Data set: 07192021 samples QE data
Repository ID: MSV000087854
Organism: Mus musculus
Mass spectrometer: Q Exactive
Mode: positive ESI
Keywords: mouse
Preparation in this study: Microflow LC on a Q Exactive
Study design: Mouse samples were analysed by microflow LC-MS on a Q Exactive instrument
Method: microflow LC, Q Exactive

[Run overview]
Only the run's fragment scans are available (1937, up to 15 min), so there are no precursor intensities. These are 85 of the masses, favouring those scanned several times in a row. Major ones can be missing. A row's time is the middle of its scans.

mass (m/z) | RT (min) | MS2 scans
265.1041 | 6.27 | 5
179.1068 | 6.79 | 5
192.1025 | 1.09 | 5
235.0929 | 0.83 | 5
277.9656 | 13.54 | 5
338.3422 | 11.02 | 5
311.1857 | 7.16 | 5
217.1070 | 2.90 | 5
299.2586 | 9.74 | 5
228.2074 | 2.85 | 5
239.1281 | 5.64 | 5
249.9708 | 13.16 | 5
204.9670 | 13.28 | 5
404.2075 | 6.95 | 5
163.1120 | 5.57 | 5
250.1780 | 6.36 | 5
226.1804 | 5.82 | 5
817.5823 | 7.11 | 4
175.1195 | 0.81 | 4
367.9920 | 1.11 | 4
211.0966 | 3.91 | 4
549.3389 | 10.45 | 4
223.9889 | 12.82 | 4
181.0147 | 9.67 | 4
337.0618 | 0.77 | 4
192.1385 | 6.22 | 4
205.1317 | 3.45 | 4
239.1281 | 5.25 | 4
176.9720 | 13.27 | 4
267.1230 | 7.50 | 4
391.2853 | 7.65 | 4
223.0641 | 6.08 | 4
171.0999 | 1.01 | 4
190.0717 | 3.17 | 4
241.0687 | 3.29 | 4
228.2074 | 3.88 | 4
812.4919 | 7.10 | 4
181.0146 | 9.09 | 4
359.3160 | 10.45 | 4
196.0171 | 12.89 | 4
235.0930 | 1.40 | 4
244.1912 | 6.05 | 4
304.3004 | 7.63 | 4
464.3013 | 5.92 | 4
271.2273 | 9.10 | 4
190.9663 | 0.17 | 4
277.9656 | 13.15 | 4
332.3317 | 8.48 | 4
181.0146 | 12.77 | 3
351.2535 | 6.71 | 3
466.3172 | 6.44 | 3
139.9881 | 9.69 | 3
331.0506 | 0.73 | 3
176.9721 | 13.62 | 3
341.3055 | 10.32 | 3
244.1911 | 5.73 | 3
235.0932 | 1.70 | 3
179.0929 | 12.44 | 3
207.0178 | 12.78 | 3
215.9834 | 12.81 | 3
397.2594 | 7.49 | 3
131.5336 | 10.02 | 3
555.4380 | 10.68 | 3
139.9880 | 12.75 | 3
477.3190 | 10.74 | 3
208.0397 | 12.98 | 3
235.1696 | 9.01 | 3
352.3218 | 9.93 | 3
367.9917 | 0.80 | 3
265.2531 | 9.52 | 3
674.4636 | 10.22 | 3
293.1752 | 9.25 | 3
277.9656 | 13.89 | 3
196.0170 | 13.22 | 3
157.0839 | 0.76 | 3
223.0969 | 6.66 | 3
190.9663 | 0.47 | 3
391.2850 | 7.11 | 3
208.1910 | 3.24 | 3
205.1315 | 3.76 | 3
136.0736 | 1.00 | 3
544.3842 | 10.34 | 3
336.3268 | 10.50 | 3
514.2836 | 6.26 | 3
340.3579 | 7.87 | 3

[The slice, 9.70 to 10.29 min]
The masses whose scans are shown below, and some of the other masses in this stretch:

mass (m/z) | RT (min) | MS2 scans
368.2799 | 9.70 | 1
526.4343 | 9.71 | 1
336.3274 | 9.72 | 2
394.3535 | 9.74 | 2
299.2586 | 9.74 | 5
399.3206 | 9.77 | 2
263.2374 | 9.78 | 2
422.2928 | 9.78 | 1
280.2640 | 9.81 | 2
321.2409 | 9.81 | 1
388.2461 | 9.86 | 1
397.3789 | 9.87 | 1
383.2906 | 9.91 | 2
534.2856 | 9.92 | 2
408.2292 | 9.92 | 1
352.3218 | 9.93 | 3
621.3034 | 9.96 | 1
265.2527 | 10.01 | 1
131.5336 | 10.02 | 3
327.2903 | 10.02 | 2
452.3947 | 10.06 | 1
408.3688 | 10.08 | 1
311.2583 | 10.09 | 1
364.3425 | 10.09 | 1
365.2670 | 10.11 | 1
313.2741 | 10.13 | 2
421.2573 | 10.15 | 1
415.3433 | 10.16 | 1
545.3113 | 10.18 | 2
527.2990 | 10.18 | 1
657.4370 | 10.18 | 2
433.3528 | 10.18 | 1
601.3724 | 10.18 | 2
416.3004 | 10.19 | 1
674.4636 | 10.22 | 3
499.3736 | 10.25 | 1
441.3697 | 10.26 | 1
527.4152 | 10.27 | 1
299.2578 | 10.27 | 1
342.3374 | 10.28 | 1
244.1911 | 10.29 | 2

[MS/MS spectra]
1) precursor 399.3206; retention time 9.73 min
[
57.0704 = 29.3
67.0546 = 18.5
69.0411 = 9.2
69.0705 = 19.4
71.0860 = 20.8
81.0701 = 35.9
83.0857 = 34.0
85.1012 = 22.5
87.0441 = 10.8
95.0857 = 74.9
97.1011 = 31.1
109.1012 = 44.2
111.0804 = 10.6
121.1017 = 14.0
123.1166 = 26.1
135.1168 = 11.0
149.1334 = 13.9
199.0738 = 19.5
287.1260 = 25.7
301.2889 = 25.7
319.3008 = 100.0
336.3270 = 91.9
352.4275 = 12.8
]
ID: Fragments with one fitting formula: 135.1168 C10H15+, 123.1166 C9H15+, 121.1017 C9H13+, 111.0804 C7H11O+, 109.1012 C8H13+, 97.1011 C7H13+, 95.0857 C7H11+, 87.0441 C4H7O2+, 85.1012 C6H13+, 83.0857 C6H11+, 81.0701 C6H9+, 71.0860 C5H11+, 69.0705 C5H9+, 67.0546 C5H7+, 57.0704 C4H9+.

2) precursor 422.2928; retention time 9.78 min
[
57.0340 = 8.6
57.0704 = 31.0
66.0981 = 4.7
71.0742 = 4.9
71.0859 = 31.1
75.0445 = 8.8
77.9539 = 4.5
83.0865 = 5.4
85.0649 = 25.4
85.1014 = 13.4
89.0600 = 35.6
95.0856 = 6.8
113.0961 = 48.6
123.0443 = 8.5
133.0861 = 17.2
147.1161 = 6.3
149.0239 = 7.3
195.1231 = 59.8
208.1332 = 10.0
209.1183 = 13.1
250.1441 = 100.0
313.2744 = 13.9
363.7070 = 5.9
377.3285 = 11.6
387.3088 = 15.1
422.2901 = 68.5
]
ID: Fragments with one fitting formula: 133.0861 C6H13O3+, 123.0443 C7H7O2+, 113.0961 C7H13O+, 95.0856 C7H11+, 89.0600 C4H9O2+, 85.1014 C6H13+, 85.0649 C5H9O+, 75.0445 C3H7O2+, 71.0859 C5H11+, 57.0704 C4H9+, 57.0340 C3H5O+. Often a marker: 133.0861 (polyethylene glycol unit), 89.0600 (polyethylene glycol unit); isomers are possible.

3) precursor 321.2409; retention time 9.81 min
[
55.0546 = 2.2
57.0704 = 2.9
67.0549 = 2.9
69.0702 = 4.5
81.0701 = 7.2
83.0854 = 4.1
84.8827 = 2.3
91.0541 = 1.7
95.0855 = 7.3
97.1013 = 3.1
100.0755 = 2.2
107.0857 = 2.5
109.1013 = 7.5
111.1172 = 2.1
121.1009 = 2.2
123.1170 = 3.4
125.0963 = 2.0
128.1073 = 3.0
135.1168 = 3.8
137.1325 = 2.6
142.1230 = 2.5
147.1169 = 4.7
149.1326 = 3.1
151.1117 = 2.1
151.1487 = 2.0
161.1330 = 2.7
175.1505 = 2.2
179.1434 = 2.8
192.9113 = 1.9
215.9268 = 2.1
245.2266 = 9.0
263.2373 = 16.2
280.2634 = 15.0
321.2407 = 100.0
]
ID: Ion C18H34NaO3+, likely [M+Na]+ of C18H34O3; structure open. Confidence 0.74. Class: Fatty Acyls. This ion alone may not settle the call.
Fragment ions:
  55.0546 C4H7+
  57.0704 C4H9+
  67.0549 C5H7+
  69.0702 C5H9+
  81.0701 C6H9+
  83.0854 C6H11+
  91.0541 C7H7+
  95.0855 C7H11+
  97.1013 C7H13+
  107.0857 C8H11+
  109.1013 C8H13+
  111.1172 C8H15+
  121.1009 C9H13+
  123.1170 C9H15+
  125.0963 C8H13O+
  135.1168 C10H15+
  137.1325 C10H17+
  147.1169 C11H15+
  149.1326 C11H17+
  151.1117 C10H15O+
  151.1487 C11H19+
  161.1330 C12H17+
  179.1434 C12H19O+
  245.2266 C18H29+
  263.2373 C18H31O+
  321.2407 precursor

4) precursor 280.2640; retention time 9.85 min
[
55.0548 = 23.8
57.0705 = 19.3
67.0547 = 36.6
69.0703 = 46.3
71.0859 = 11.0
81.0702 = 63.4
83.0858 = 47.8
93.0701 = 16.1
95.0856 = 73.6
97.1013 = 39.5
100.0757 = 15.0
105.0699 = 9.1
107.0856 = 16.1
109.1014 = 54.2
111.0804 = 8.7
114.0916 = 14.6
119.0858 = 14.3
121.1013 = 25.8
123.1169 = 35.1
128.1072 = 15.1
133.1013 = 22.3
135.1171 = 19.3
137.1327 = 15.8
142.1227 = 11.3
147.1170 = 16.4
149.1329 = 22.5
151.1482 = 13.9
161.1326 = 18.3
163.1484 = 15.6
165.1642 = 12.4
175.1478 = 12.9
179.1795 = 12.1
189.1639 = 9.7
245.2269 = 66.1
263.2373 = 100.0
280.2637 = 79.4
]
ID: Tentatively the lipid FA 18:2 amide (C18H33NO, [M+H]+). Confidence 0.66.
Fragment ions:
  55.0548 C4H7+
  57.0705 C4H9+
  67.0547 C5H7+
  69.0703 C5H9+
  71.0859 C5H11+
  81.0702 C6H9+
  83.0858 C6H11+
  93.0701 C7H9+
  95.0856 C7H11+
  97.1013 C7H13+
  100.0757 C5H10NO+
  105.0699 C8H9+
  107.0856 C8H11+
  109.1014 C8H13+
  111.0804 C7H11O+
  114.0916 C6H12NO+
  119.0858 C9H11+
  121.1013 C9H13+
  123.1169 C9H15+
  128.1072 C7H14NO+
  133.1013 C10H13+
  135.1171 C10H15+
  137.1327 C10H17+
  142.1227 C8H16NO+
  147.1170 C11H15+
  149.1329 C11H17+
  151.1482 C11H19+
  163.1484 C12H19+
  165.1642 C12H21+
  179.1795 C13H23+
  245.2269 C18H29+ (H2O + NH3 lost)
  263.2373 C18H31O+ (NH3 lost)
  280.2637 precursor

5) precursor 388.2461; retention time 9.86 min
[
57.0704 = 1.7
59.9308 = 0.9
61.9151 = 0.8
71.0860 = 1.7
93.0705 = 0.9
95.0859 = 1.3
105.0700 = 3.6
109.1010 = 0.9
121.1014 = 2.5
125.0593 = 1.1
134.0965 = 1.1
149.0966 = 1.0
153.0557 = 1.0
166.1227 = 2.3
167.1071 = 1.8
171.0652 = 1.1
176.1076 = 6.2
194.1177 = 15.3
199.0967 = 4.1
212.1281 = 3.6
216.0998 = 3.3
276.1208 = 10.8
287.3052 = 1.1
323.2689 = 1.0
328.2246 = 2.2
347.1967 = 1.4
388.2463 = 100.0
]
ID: Ion C21H35NNaO4+, likely [M+Na]+ of C21H35NO4; structure open. This ion alone may not settle the call. Confidence 0.79.
Fragment ions:
  57.0704 C4H9+
  71.0860 C5H11+
  93.0705 C7H9+
  95.0859 C7H11+
  105.0700 C8H9+
  109.1010 C8H13+
  121.1014 C9H13+
  125.0593 C7H9O2+
  134.0965 C9H12N+
  149.0966 C10H13O+
  153.0557 C8H9O3+
  166.1227 C10H16NO+
  167.1071 C10H15O2+
  171.0652 C8H11O4+
  176.1076 C11H14NO+
  194.1177 C11H16NO2+
  199.0967 C10H15O4+
  212.1281 C11H18NO3+
  216.0998 C11H15NNaO2+
  276.1208 C13H19NNaO4+
  328.2246 C19H31NNaO2+ (C2H4O2 lost)
  388.2463 precursor

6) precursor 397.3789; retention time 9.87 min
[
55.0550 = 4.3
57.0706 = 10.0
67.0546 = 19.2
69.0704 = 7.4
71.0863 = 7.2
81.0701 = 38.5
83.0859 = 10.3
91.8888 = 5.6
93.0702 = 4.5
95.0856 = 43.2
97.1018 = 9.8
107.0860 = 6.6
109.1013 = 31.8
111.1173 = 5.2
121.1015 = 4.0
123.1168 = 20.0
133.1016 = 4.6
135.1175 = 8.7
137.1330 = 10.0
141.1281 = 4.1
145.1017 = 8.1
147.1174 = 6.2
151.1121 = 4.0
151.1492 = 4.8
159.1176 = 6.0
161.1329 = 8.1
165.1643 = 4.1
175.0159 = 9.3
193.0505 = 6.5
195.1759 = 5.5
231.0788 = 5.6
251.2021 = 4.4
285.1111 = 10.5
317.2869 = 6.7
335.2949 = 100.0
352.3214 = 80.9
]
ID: Tentative composition C24H49N2O2+. This ion alone may not settle the call. Confidence 0.52.
Fragment ions:
  55.0550 C4H7+
  57.0706 C4H9+
  67.0546 C5H7+
  69.0704 C5H9+
  71.0863 C5H11+
  81.0701 C6H9+
  83.0859 C6H11+
  93.0702 C7H9+
  95.0856 C7H11+
  97.1018 C7H13+
  107.0860 C8H11+
  109.1013 C8H13+
  111.1173 C8H15+
  123.1168 C9H15+
  133.1016 C10H13+
  135.1175 C10H15+
  137.1330 C10H17+
  141.1281 C9H17O+
  145.1017 C11H13+
  147.1174 C11H15+
  151.1121 C10H15O+
  151.1492 C11H19+
  159.1176 C12H15+
  161.1329 C12H17+
  165.1643 C12H21+
  352.3214 C22H42NO2+ (C2H7N lost)

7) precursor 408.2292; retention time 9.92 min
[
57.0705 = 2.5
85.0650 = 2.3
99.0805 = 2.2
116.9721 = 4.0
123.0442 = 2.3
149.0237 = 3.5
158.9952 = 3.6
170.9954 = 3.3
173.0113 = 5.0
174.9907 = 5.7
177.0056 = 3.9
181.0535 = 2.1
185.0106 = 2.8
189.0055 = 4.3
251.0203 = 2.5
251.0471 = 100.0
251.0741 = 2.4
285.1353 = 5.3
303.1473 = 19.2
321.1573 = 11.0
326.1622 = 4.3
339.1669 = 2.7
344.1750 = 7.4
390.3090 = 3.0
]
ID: [M+NH4]+ of C22H31O4P; a weak lead is Isodecyl diphenyl phosphate, CC(C)CCCCCCCOP(=O)(Oc1ccccc1)Oc1ccccc1 or something close to it. Confidence 0.53.
Fragment ions:
  251.0471 C12H12O4P+
Candidates for C22H31O4P [M+NH4]+, with the chance of each:
  33% Isodecyl diphenyl phosphate, CC(C)CCCCCCCOP(=O)(Oc1ccccc1)Oc1ccccc1
  67% something else

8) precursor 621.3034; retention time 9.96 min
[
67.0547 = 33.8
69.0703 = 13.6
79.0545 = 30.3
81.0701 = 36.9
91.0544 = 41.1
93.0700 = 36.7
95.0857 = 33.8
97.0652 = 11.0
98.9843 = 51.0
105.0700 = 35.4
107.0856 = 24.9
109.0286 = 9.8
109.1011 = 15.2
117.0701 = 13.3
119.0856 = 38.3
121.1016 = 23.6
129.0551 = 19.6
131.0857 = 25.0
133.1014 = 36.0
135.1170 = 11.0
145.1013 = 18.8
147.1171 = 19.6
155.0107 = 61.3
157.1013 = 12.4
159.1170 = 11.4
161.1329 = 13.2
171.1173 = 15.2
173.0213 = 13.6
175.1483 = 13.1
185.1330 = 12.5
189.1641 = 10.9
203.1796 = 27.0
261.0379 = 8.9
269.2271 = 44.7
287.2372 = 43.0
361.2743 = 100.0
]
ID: Tentatively the lipid LPI 20:4 (C29H49O12P, [M+H]+). Confidence 0.64.
Fragment ions:
  67.0547 C5H7+
  69.0703 C5H9+
  79.0545 C6H7+
  81.0701 C6H9+
  91.0544 C7H7+
  93.0700 C7H9+
  95.0857 C7H11+
  97.0652 C6H9O+
  98.9843 H4O4P+
  105.0700 C8H9+
  107.0856 C8H11+
  109.0286 C6H5O2+
  109.1011 C8H13+
  117.0701 C9H9+
  119.0856 C9H11+
  121.1016 C9H13+
  129.0551 C6H9O3+
  131.0857 C10H11+
  133.1014 C10H13+
  135.1170 C10H15+
  145.1013 C11H13+
  147.1171 C11H15+
  155.0107 C3H8O5P+
  157.1013 C12H13+
  159.1170 C12H15+
  161.1329 C12H17+
  171.1173 C13H15+
  173.0213 C3H10O6P+
  175.1483 C13H19+
  185.1330 C14H17+
  189.1641 C14H21+
  203.1796 C15H23+
  261.0379 C6H14O9P+
  269.2271 C20H29+
  287.2372 C20H31O+
  361.2743 C23H37O3+

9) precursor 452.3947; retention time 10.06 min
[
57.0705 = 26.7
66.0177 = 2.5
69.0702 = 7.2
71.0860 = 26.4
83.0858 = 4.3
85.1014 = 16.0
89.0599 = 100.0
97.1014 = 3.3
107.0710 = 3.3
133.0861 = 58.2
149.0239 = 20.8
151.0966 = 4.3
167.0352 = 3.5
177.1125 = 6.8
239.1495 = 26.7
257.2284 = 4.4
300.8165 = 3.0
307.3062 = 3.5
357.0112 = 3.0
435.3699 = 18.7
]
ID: [M+NH4]+ of C24H50O6; a weak lead is CCCCCCCCCCCCCCOCCOCCOCCOCCOCCO or something close to it. Confidence 0.54. Class: Organooxygen compounds.
Fragment ions:
  57.0705 C4H9+
  69.0702 C5H9+
  71.0860 C5H11+
  83.0858 C6H11+
  85.1014 C6H13+
  151.0966 C6H15O4+
  239.1495 C10H23O6+
  435.3699 C24H51O6+ (NH3 lost)

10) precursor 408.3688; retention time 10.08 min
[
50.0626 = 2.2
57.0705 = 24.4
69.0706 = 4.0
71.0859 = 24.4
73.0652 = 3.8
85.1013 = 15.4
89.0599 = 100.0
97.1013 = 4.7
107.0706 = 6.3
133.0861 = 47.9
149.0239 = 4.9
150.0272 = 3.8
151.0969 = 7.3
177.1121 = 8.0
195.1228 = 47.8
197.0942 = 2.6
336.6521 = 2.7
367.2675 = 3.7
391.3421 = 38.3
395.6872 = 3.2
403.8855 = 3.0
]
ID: [M+NH4]+ of C22H46O5; a weak lead is 2-[2-[2-(2-tetradecoxyethoxy)ethoxy]ethoxy]ethanol, CCCCCCCCCCCCCCOCCOCCOCCOCCO or something close to it. Confidence 0.69. Class: Organooxygen compounds.
Fragment ions:
  57.0705 C4H9+
  71.0859 C5H11+
  85.1013 C6H13+
  97.1013 C7H13+
  107.0706 C4H11O3+
  151.0969 C6H15O4+
  195.1228 C8H19O5+
  391.3421 C22H47O5+ (NH3 lost)

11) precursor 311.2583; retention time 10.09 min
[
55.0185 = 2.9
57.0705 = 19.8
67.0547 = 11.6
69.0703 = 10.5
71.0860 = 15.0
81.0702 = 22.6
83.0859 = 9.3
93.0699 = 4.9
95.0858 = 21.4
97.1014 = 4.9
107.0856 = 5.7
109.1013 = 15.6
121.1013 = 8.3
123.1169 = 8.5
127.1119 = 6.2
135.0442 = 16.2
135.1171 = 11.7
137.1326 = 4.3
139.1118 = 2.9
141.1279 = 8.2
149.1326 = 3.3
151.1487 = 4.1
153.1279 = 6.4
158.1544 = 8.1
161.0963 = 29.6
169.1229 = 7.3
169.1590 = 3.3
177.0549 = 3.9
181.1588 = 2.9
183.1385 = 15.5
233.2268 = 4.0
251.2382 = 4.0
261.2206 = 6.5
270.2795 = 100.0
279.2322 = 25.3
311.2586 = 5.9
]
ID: Composition C19H35O3+; not identified further. This scan alone may not settle the call. Confidence 0.96.
Fragment ions:
  57.0705 C4H9+
  67.0547 C5H7+
  69.0703 C5H9+
  71.0860 C5H11+
  81.0702 C6H9+
  83.0859 C6H11+
  93.0699 C7H9+
  95.0858 C7H11+
  97.1014 C7H13+
  107.0856 C8H11+
  109.1013 C8H13+
  121.1013 C9H13+
  123.1169 C9H15+
  127.1119 C8H15O+
  135.1171 C10H15+
  137.1326 C10H17+
  141.1279 C9H17O+
  151.1487 C11H19+
  153.1279 C10H17O+
  161.0963 C11H13O+
  169.1229 C10H17O2+
  183.1385 C11H19O2+
  251.2382 C17H31O+ (C2H4O2 lost)
  279.2322 C18H31O2+ (CH4O lost)
  311.2586 precursor

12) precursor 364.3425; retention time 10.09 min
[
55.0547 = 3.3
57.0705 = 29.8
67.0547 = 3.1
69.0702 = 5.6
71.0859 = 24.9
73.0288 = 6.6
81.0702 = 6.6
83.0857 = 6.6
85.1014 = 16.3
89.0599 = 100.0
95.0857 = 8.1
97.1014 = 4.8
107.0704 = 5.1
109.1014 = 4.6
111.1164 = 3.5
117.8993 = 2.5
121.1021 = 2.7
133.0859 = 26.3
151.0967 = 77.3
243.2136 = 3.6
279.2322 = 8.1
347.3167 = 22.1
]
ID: [M+NH4]+ of C20H42O4; a weak lead is 2-[2-(2-tetradecoxyethoxy)ethoxy]ethanol, CCCCCCCCCCCCCCOCCOCCOCCO or something close to it. Confidence 0.58. Class: Organooxygen compounds.
Fragment ions:
  57.0705 C4H9+
  69.0702 C5H9+
  71.0859 C5H11+
  73.0288 C3H5O2+
  81.0702 C6H9+
  83.0857 C6H11+
  85.1014 C6H13+
  95.0857 C7H11+
  97.1014 C7H13+
  107.0704 C4H11O3+
  109.1014 C8H13+
  151.0967 C6H15O4+
  347.3167 C20H43O4+ (NH3 lost)

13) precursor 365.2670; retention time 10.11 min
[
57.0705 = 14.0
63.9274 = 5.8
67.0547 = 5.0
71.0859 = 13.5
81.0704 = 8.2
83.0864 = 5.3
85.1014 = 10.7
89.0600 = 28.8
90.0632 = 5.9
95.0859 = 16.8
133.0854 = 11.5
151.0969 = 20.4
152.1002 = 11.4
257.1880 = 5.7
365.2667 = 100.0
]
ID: Tentative composition C20H38NaO4+. This ion alone may not settle the call. Confidence 0.79.
Fragment ions:
  57.0705 C4H9+
  67.0547 C5H7+
  71.0859 C5H11+
  81.0704 C6H9+
  83.0864 C6H11+
  85.1014 C6H13+
  95.0859 C7H11+
  151.0969 C6H15O4+
  365.2667 precursor

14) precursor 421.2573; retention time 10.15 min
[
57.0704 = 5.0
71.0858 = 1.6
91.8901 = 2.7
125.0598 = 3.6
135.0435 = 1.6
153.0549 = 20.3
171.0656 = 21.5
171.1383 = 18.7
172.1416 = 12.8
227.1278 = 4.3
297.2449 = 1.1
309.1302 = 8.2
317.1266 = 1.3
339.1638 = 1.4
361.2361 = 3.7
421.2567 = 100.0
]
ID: Ion C22H38NaO6+, likely [M+Na]+ of C22H38O6; structure open. Confidence 0.72.
Fragment ions:
  57.0704 C4H9+
  71.0858 C5H11+
  125.0598 C7H9O2+
  135.0435 C8H7O2+
  153.0549 C8H9O3+
  171.0656 C8H11O4+
  171.1383 C10H19O2+
  227.1278 C12H19O4+
  361.2361 C20H34NaO4+ (C2H4O2 lost)
  421.2567 precursor

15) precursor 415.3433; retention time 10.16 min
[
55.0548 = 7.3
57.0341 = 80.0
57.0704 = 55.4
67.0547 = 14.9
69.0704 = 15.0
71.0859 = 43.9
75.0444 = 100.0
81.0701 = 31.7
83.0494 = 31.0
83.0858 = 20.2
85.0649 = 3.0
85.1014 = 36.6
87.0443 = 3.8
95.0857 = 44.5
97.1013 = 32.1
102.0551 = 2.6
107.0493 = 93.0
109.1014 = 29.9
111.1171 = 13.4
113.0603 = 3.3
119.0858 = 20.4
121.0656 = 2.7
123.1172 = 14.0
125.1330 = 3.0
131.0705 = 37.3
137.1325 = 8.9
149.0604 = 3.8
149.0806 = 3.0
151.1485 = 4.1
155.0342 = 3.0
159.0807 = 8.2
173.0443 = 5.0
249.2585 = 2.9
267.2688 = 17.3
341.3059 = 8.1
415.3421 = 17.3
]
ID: Ion C24H47O5+, likely [M+H]+ of C24H46O5; structure open. Confidence 0.80. Class: Glycerolipids.
Fragment ions:
  55.0548 C4H7+
  57.0341 C3H5O+
  57.0704 C4H9+
  67.0547 C5H7+
  69.0704 C5H9+
  71.0859 C5H11+
  75.0444 C3H7O2+
  81.0701 C6H9+
  83.0494 C5H7O+
  83.0858 C6H11+
  85.1014 C6H13+
  95.0857 C7H11+
  97.1013 C7H13+
  107.0493 C7H7O+
  109.1014 C8H13+
  111.1171 C8H15+
  119.0858 C9H11+
  123.1172 C9H15+
  131.0705 C6H11O3+
  137.1325 C10H17+
  151.1485 C11H19+
  159.0807 C11H11O+
  267.2688 C18H35O+
  341.3059 C21H41O3+ (C3H6O2 lost)
  415.3421 precursor
Candidates for C24H48O6 [M+H-H2O]+, with the chance of each:
  11% 3-(2,3-Dihydroxypropoxy)-2-hydroxypropyl stearate, CCCCCCCCCCCCCCCCCC(=O)OCC(O)COCC(O)CO
  3% [2-(2,3-dihydroxypropoxy)-3-hydroxypropyl] octadecanoate, CCCCCCCCCCCCCCCCCC(=O)OCC(CO)OCC(O)CO
  86% something else

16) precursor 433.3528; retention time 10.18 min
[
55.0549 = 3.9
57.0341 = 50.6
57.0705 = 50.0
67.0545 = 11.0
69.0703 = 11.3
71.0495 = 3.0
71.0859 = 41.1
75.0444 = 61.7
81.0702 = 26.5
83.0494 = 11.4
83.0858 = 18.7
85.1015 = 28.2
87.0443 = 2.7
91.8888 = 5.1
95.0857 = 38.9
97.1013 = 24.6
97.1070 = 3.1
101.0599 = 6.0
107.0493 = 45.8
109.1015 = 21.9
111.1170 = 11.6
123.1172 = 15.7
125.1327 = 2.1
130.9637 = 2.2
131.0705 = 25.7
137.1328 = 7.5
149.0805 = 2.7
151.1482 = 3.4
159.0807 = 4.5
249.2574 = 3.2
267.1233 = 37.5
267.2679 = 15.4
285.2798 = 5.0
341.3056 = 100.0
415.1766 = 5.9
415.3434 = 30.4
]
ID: [M+H]+ of C24H48O6; a weak lead is 3-(2,3-Dihydroxypropoxy)-2-hydroxypropyl stearate, CCCCCCCCCCCCCCCCCC(=O)OCC(O)COCC(O)CO or something close to it. Confidence 0.58. Class: Glycerolipids.
Fragment ions:
  57.0341 C3H5O+
  57.0705 C4H9+
  67.0545 C5H7+
  69.0703 C5H9+
  71.0859 C5H11+
  75.0444 C3H7O2+
  81.0702 C6H9+
  83.0494 C5H7O+
  83.0858 C6H11+
  85.1015 C6H13+
  95.0857 C7H11+
  97.1013 C7H13+
  101.0599 C5H9O2+
  107.0493 C7H7O+
  109.1015 C8H13+
  111.1170 C8H15+
  123.1172 C9H15+
  131.0705 C6H11O3+
  137.1328 C10H17+
  159.0807 C11H11O+
  267.2679 C18H35O+
  285.2798 C18H37O2+
  341.3056 C21H41O3+ (C3H8O3 lost)
  415.3434 C24H47O5+ (H2O lost)

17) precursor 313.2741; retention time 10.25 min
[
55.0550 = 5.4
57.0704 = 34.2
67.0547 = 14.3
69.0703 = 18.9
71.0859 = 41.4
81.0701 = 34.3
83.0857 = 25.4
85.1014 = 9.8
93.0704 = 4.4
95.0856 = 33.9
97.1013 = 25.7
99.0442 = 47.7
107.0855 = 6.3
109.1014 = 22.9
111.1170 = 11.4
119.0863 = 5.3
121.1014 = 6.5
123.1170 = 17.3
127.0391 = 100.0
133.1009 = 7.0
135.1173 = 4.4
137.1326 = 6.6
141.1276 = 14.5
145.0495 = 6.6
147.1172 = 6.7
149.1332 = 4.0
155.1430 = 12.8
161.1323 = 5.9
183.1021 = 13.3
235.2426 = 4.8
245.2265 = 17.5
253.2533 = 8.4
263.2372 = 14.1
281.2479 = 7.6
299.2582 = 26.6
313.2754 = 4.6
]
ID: Ion C19H37O3+, likely [M+H]+ of C19H36O3; structure open. Confidence 0.95. Class: Fatty Acyls.
Fragment ions:
  55.0550 C4H7+
  57.0704 C4H9+
  67.0547 C5H7+
  69.0703 C5H9+
  71.0859 C5H11+
  81.0701 C6H9+
  83.0857 C6H11+
  85.1014 C6H13+
  93.0704 C7H9+
  95.0856 C7H11+
  97.1013 C7H13+
  99.0442 C5H7O2+
  107.0855 C8H11+
  109.1014 C8H13+
  111.1170 C8H15+
  119.0863 C9H11+
  121.1014 C9H13+
  123.1170 C9H15+
  133.1009 C10H13+
  135.1173 C10H15+
  137.1326 C10H17+
  141.1276 C9H17O+
  147.1172 C11H15+
  155.1430 C10H19O+
  161.1323 C12H17+
  235.2426 C17H31+ (C2H6O3 lost)
  245.2265 C18H29+
  253.2533 C17H33O+ (C2H4O2 lost)
  263.2372 C18H31O+
  281.2479 C18H33O2+ (CH4O lost)
  299.2582 C18H35O3+ (CH2 lost)
  313.2754 precursor
Candidates for C19H36O3 [M+H]+, with the chance of each:
  27% Methyl 10-oxooctadecanoate, CCCCCCCCC(=O)CCCCCCCCC(=O)OC
  73% something else

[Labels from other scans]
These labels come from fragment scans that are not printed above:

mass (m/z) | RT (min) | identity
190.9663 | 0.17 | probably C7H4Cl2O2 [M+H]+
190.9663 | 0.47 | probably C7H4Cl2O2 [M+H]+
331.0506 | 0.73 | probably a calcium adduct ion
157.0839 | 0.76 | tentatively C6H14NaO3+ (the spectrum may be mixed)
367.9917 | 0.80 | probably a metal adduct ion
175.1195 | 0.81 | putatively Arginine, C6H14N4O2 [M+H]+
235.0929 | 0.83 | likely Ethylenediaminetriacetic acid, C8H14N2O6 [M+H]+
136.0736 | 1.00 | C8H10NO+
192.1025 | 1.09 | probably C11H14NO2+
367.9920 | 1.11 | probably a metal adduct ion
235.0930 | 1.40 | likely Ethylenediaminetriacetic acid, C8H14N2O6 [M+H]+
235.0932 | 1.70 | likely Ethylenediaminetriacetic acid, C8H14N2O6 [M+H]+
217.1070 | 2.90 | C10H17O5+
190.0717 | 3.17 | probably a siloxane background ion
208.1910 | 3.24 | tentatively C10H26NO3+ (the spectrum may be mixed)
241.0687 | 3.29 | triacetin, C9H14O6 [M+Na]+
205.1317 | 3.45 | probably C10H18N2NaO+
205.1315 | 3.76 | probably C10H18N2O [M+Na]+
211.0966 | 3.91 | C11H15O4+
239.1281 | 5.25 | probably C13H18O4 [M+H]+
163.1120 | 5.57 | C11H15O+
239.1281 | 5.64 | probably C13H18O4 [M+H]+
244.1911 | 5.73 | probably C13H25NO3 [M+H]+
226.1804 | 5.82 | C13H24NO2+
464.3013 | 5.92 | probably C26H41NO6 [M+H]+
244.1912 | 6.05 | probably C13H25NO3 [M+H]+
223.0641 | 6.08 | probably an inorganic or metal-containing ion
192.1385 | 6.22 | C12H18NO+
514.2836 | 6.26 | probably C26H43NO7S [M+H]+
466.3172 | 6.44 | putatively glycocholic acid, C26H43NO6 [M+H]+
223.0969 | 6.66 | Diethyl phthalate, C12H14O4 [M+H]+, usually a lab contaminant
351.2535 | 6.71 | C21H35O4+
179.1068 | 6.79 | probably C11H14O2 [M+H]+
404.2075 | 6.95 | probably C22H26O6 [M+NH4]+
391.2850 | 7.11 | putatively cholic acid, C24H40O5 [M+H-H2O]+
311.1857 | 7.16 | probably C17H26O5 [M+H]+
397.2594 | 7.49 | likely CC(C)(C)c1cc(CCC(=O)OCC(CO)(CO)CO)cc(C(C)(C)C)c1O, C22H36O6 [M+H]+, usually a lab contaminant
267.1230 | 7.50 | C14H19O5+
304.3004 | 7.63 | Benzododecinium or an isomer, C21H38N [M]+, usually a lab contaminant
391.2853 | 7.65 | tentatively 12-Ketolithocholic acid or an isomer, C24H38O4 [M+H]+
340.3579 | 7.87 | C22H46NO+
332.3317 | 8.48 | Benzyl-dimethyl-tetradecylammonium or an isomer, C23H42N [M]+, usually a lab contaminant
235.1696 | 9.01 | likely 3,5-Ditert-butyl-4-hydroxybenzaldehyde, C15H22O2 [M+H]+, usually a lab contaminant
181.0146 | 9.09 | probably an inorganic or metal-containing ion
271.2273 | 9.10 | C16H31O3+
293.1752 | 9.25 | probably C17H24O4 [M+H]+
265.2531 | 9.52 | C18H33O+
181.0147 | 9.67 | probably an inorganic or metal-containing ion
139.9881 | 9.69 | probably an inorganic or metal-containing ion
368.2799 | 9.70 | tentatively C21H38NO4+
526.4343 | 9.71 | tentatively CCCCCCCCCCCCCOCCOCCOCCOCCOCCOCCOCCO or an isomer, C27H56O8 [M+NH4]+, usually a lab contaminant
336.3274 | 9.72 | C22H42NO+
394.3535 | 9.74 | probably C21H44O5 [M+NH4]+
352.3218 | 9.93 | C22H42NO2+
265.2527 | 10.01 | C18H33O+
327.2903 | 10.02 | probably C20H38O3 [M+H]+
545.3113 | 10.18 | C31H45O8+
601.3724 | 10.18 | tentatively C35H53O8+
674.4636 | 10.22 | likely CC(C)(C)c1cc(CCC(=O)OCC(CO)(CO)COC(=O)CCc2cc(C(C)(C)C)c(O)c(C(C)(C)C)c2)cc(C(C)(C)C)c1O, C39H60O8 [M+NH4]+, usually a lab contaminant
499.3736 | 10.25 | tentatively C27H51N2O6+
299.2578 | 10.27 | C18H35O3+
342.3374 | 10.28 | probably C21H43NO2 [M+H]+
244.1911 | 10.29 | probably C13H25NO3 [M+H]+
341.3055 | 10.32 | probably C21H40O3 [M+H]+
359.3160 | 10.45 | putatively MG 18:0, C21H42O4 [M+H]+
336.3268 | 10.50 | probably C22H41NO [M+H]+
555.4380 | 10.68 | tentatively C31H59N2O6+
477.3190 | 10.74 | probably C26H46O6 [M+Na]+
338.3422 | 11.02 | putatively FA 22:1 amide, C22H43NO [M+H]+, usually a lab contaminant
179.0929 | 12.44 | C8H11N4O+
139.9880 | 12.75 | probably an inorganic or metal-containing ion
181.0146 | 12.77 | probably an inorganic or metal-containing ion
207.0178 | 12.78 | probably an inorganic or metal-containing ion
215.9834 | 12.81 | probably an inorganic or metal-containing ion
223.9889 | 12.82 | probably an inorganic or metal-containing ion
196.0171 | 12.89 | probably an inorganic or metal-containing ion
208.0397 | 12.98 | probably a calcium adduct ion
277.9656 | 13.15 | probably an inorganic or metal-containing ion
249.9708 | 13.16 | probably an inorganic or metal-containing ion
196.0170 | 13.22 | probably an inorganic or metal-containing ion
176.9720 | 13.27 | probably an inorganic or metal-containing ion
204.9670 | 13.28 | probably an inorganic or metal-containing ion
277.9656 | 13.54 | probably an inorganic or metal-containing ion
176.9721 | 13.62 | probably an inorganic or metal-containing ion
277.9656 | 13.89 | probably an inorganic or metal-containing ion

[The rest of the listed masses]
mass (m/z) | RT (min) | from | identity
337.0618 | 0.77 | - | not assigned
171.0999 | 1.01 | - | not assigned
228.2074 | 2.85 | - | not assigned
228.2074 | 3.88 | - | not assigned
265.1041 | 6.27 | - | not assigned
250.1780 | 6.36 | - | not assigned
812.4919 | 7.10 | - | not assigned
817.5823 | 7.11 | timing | probably [2M+H]+ of the molecule that gives 391.2850 (putatively cholic acid)
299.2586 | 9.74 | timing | probably [M+H]+ of the molecule that gives 321.2409 (C18H34O3)
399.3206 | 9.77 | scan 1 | not assigned
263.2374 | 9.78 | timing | probably [M+H-NH3]+ of the molecule that gives 280.2640 (tentatively FA 18:2 amide)
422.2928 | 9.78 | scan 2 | not assigned
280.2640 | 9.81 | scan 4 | tentatively FA 18:2 amide, C18H33NO [M+H]+
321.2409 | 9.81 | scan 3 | probably C18H34O3 [M+Na]+
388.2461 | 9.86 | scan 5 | probably C21H35NO4 [M+Na]+
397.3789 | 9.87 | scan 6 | tentatively C24H49N2O2+
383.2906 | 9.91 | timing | probably [M+NH4]+ of the molecule that gives 388.2461 (C21H35NO4)
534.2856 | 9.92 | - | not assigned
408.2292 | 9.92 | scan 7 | tentatively Isodecyl diphenyl phosphate or an isomer, C22H31O4P [M+NH4]+, usually a lab contaminant
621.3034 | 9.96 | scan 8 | tentatively LPI 20:4, C29H49O12P [M+H]+
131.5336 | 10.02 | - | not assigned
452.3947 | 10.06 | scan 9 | tentatively CCCCCCCCCCCCCCOCCOCCOCCOCCOCCO or an isomer, C24H50O6 [M+NH4]+, usually a lab contaminant
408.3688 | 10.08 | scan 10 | tentatively 2-[2-[2-(2-tetradecoxyethoxy)ethoxy]ethoxy]ethanol or an isomer, C22H46O5 [M+NH4]+, usually a lab contaminant
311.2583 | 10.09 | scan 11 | probably C19H35O3+
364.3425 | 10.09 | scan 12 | tentatively 2-[2-(2-tetradecoxyethoxy)ethoxy]ethanol or an isomer, C20H42O4 [M+NH4]+, usually a lab contaminant
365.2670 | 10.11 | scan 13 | tentatively C20H38NaO4+
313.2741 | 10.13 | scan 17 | probably C19H36O3 [M+H]+
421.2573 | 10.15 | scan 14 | probably C22H38O6 [M+Na]+
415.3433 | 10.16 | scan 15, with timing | probably [M+H-H2O]+ of the molecule that gives 433.3528 (C24H48O6), usually a lab contaminant
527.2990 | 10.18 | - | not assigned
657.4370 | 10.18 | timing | probably [M+H]+ of the molecule that gives 674.4636 (C39H60O8), usually a lab contaminant
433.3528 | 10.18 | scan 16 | tentatively 3-(2,3-Dihydroxypropoxy)-2-hydroxypropyl stearate or an isomer, C24H48O6 [M+H]+, usually a lab contaminant
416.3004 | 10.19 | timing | probably [M+NH4]+ of the molecule that gives 421.2573 (C22H38O6)
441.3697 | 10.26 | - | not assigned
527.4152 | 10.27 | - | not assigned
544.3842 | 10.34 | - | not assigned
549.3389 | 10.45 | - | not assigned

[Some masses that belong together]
- At 7.11 min, 2 masses probably come from one molecule, putatively cholic acid (C24H40O5): 391.2850 [M+H-H2O]+ and 817.5823 [2M+H]+.
- At 9.81 min, 2 masses probably come from one molecule, tentatively FA 18:2 amide (C18H33NO): 280.2640 [M+H]+ and 263.2374 [M+H-NH3]+.
- At 9.81 min, 2 masses probably come from one molecule, C18H34O3: 321.2409 [M+Na]+ and 299.2586 [M+H]+.
- At 9.86 min, 2 masses probably come from one molecule, C21H35NO4: 388.2461 [M+Na]+ and 383.2906 [M+NH4]+.
- At 10.15 min, 2 masses probably come from one molecule, C22H38O6: 421.2573 [M+Na]+ and 416.3004 [M+NH4]+.
- At 10.18 min, 2 masses probably come from one molecule, tentatively 3-(2,3-Dihydroxypropoxy)-2-hydroxypropyl stearate or an isomer (C24H48O6), usually a lab contaminant: 433.3528 [M+H]+ and 415.3433 [M+H-H2O]+.
- At 10.22 min, 2 masses probably come from one molecule, likely CC(C)(C)c1cc(CCC(=O)OCC(CO)(CO)COC(=O)CCc2cc(C(C)(C)C)c(O)c(C(C)(C)C)c2)cc(C(C)(C)C)c1O (C39H60O8), usually a lab contaminant: 674.4636 [M+NH4]+ and 657.4370 [M+H]+.